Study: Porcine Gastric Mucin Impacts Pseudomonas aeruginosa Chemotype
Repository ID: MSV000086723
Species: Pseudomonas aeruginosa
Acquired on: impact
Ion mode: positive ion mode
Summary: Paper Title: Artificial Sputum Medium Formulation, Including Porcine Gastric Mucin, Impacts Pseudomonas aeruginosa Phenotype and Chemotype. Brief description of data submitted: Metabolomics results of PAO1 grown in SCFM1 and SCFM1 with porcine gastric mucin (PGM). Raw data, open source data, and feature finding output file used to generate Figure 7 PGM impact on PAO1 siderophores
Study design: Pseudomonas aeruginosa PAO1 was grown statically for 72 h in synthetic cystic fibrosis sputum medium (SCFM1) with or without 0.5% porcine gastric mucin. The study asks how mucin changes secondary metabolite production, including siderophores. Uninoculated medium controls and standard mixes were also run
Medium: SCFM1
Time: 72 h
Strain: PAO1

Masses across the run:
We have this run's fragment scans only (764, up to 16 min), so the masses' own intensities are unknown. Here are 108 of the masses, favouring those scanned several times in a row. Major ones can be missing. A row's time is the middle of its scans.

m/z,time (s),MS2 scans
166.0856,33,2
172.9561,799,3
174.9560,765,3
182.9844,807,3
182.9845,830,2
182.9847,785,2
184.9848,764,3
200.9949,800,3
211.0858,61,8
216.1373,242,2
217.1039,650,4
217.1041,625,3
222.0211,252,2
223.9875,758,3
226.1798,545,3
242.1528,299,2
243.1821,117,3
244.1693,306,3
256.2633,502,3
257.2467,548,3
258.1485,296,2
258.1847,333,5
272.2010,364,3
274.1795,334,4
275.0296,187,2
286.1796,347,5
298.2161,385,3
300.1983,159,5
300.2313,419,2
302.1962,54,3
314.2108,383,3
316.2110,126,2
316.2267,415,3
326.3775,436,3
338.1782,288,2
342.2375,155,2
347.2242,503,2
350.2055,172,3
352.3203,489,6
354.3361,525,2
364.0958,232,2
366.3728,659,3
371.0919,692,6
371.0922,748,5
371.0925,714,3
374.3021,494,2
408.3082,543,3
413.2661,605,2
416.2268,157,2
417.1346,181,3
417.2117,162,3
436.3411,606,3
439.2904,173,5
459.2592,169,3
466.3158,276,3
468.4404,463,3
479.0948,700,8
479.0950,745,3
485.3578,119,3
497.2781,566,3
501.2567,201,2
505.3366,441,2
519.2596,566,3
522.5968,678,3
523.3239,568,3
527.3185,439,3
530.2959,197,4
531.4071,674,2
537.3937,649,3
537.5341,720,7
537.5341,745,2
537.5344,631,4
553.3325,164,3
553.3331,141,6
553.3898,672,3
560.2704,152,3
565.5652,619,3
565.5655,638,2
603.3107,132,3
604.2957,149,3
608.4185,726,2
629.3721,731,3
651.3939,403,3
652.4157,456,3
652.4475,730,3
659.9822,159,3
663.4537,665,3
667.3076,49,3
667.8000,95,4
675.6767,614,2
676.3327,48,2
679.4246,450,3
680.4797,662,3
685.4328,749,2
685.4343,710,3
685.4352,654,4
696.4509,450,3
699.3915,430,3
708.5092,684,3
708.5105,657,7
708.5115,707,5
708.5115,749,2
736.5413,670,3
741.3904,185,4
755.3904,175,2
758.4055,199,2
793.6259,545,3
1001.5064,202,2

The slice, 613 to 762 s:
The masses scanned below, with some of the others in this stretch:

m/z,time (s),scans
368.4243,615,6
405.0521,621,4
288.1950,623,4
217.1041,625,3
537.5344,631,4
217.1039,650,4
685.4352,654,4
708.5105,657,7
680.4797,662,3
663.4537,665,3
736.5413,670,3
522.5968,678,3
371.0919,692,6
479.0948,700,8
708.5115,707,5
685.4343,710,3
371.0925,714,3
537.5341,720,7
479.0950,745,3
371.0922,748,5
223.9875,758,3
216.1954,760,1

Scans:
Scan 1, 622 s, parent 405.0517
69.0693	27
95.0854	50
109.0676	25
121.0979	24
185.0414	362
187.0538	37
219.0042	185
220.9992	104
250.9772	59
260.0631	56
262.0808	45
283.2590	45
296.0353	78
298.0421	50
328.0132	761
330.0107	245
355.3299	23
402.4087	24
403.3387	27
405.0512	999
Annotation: Ion C24H18ClS2+, likely [M]+ of C24H18ClS2; structure open. Confidence 0.86.
Peak formulas, by exact mass:
405.0512: C24H18ClS2+ precursor
328.0132: C18H13ClS2+•
185.0414: C12H9S+
Structure candidates for C24H18ClS2 [M]+, most likely first:
Clc1ccc(Sc2ccc([S+](c3ccccc3)c3ccccc3)cc2)cc1 (in silico) 0.18
(4-chlorophenyl)-phenyl-(4-phenylsulfanylphenyl)sulfanium, Clc1ccc([S+](c2ccccc2)c2ccc(Sc3ccccc3)cc2)cc1 0.08
not listed 0.74

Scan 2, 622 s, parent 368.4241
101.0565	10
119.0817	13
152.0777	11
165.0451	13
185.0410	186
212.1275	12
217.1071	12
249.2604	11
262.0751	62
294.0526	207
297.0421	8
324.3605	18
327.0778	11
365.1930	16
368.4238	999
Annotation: Ion formula probably C25H54N+. A better scan would help confirm this.

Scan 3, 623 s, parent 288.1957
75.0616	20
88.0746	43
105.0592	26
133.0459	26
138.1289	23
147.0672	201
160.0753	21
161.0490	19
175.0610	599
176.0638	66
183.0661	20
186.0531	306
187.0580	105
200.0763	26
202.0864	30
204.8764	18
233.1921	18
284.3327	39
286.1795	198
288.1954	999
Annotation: Composition C18H26NO2+; not identified further. A better scan would help confirm this.

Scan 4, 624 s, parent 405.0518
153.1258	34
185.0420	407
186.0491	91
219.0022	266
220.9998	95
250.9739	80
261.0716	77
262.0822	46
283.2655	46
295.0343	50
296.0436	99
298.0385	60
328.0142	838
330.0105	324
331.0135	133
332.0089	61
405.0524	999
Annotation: Ion C24H18ClS2+, likely [M]+ of C24H18ClS2; structure open. Confidence 0.87.
Peak formulas, by exact mass:
405.0524: C24H18ClS2+ precursor
328.0142: C18H13ClS2+•
295.0343: C18H12ClS+
261.0716: C18H13S+
250.9739: C12H8ClS2+
219.0022: C12H8ClS+
186.0491: C12H10S+•
185.0420: C12H9S+
Structure candidates for C24H18ClS2 [M]+, most likely first:
Clc1ccc(Sc2ccc([S+](c3ccccc3)c3ccccc3)cc2)cc1 (in silico) 0.18
(4-chlorophenyl)-phenyl-(4-phenylsulfanylphenyl)sulfanium, Clc1ccc([S+](c2ccccc2)c2ccc(Sc3ccccc3)cc2)cc1 0.08
not listed 0.74

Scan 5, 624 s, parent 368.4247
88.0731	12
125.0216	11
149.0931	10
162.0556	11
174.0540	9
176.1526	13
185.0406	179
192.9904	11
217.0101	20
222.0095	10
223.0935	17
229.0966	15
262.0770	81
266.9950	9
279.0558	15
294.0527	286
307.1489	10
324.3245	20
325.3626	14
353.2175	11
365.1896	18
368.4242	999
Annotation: Ion formula probably C25H54N+. A better scan would help confirm this.

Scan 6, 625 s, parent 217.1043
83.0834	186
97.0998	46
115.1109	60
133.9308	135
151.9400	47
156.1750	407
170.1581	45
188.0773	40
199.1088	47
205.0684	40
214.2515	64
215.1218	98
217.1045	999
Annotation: By mass alone: 97.0998 C7H13+.

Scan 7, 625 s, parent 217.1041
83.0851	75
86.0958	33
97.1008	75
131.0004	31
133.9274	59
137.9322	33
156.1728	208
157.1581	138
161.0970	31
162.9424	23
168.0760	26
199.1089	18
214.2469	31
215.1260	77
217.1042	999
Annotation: By mass alone: 86.0958 C5H12N+. Often a marker: 86.0958 (leucine or isoleucine immonium); isomers are possible.

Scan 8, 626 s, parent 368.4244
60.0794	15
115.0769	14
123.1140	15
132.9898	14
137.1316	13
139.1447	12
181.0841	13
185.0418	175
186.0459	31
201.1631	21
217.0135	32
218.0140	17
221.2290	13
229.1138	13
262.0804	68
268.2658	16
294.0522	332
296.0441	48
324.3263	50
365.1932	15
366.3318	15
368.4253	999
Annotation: Ion formula probably C25H54N+. A better scan would help confirm this.

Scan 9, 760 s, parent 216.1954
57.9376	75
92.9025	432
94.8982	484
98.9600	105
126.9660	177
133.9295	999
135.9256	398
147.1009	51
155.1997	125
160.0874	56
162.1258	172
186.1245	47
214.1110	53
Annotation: Ion formula probably C12H26NO2+. Some main peaks are unassigned, so the spectrum may be mixed.

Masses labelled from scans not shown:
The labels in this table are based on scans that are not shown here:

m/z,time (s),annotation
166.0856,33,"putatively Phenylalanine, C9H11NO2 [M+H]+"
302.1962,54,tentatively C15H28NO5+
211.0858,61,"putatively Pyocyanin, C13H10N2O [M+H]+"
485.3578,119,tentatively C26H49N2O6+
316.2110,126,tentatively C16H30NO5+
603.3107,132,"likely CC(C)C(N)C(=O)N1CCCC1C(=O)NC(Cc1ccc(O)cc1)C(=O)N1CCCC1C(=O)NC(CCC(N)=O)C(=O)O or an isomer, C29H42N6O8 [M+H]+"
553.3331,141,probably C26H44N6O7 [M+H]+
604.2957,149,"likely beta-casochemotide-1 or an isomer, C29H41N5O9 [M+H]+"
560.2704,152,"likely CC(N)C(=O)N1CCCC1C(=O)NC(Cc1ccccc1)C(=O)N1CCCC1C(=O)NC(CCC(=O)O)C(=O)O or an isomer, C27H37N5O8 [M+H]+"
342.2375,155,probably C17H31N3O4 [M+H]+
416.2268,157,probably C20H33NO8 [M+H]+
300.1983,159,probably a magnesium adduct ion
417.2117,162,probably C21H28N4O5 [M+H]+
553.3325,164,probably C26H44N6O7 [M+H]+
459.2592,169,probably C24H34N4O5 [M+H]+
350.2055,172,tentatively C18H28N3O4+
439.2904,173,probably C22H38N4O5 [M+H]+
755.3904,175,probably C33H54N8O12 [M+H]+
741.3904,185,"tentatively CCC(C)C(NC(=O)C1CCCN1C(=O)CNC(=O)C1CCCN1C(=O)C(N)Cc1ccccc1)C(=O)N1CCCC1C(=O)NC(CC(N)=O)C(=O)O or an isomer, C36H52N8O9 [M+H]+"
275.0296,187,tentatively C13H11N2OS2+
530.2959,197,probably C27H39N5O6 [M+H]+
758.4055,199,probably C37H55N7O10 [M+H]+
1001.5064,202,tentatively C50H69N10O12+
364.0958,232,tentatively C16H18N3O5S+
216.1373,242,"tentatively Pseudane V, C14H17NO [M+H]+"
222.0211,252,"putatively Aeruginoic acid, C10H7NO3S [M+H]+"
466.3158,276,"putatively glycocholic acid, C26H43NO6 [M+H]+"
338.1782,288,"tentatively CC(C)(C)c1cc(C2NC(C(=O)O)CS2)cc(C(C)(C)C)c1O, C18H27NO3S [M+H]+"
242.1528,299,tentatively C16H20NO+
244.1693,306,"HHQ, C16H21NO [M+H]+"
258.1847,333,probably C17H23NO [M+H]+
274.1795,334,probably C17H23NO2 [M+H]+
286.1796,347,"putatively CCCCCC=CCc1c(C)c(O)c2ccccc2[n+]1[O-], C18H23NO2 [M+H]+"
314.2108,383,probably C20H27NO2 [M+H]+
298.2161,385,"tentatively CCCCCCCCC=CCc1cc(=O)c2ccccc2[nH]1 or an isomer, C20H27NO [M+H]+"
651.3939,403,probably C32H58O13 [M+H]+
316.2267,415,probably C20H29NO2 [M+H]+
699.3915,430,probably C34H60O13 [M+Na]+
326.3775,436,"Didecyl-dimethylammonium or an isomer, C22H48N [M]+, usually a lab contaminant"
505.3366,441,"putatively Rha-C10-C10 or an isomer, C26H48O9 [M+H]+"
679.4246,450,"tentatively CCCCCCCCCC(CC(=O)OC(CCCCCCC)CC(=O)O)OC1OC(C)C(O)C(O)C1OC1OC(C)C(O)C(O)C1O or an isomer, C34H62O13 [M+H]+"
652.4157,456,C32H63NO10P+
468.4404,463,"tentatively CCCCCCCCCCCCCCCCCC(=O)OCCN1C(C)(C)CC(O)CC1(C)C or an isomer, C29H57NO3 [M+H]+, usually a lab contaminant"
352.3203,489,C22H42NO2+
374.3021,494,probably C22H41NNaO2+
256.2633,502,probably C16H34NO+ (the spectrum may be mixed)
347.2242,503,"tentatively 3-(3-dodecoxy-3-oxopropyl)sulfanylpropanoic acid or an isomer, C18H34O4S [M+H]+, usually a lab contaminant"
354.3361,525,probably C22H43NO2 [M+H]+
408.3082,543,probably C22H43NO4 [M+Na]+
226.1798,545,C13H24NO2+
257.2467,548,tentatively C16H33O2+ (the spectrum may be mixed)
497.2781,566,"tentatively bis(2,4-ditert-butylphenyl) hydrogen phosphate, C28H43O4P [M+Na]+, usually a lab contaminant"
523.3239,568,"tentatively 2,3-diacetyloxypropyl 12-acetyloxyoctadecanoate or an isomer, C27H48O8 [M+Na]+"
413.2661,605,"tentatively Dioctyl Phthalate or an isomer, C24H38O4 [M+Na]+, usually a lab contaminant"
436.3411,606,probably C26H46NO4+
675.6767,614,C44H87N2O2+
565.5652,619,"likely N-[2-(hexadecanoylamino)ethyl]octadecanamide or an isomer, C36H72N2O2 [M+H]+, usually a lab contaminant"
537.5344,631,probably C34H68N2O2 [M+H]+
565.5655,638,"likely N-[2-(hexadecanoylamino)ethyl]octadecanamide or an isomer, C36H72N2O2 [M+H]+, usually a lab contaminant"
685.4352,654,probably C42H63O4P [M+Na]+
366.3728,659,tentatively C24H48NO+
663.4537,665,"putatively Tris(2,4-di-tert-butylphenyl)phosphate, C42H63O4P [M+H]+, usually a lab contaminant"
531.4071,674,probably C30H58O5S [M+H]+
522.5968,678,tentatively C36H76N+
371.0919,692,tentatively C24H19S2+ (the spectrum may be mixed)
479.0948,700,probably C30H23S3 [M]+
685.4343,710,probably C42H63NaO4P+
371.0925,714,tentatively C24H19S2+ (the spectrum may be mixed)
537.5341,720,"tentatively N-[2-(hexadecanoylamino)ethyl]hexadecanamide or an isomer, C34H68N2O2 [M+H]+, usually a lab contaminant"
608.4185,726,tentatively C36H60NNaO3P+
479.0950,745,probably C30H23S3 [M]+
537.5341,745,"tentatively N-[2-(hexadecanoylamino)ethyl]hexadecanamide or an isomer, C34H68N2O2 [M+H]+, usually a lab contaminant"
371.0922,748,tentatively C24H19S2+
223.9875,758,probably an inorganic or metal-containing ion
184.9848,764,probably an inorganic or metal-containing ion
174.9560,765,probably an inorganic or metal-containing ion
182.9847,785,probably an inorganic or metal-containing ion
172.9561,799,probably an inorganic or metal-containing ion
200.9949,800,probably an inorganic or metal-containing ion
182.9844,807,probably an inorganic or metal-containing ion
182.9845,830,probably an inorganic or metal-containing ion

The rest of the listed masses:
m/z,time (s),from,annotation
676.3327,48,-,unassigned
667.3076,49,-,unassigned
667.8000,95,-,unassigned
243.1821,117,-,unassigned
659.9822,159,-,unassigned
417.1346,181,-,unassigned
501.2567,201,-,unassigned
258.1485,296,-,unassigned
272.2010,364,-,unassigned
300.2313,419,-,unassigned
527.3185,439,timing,probably [M+Na]+ of the molecule that gives 505.3366 (putatively Rha-C10-C10 or an isomer)
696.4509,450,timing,probably [M+NH4]+ of the molecule that gives 679.4246 (C34H62O13)
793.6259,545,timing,probably [2M+Na]+ of the molecule that gives 408.3082 (C22H43NO4)
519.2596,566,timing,"probably [M+2Na-H]+ of the molecule that gives 497.2781 (C28H43O4P), usually a lab contaminant"
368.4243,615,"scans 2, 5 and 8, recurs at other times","tentatively C25H54N+ (perhaps background, or a peak's tail)"
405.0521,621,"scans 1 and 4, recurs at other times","probably C24H18ClS2 [M]+ (perhaps background, or a peak's tail)"
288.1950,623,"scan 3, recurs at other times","probably C18H26NO2+ (perhaps background, or a peak's tail)"
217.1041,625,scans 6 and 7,unassigned
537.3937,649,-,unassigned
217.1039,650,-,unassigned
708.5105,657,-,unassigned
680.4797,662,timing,"probably [M+NH4]+ of the molecule that gives 663.4537 (putatively Tris(2,4-di-tert-butylphenyl)phosphate), usually a lab contaminant"
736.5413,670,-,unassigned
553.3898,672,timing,probably [M+Na]+ of the molecule that gives 531.4071 (C30H58O5S)
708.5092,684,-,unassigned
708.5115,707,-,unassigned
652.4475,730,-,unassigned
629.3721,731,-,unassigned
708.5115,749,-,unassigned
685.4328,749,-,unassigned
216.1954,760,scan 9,tentatively C12H26NO2+ (the spectrum may be mixed)

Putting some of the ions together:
- At 441 s, 2 masses probably come from one molecule, putatively Rha-C10-C10 or an isomer (C26H48O9): 505.3366 [M+H]+ and 527.3185 [M+Na]+.
- At 450 s, 2 masses probably come from one molecule, tentatively CCCCCCCCCC(CC(=O)OC(CCCCCCC)CC(=O)O)OC1OC(C)C(O)C(O)C1OC1OC(C)C(O)C(O)C1O or an isomer (C34H62O13): 679.4246 [M+H]+ and 696.4509 [M+NH4]+.
- At 543 s, 2 masses probably come from one molecule, C22H43NO4: 408.3082 [M+Na]+ and 793.6259 [2M+Na]+.
- At 566 s, 2 masses probably come from one molecule, tentatively bis(2,4-ditert-butylphenyl) hydrogen phosphate (C28H43O4P), usually a lab contaminant: 497.2781 [M+Na]+ and 519.2596 [M+2Na-H]+.
- At 665 s, 2 masses probably come from one molecule, putatively Tris(2,4-di-tert-butylphenyl)phosphate (C42H63O4P), usually a lab contaminant: 663.4537 [M+H]+ and 680.4797 [M+NH4]+.
- At 674 s, 2 masses probably come from one molecule, C30H58O5S: 531.4071 [M+H]+ and 553.3898 [M+Na]+.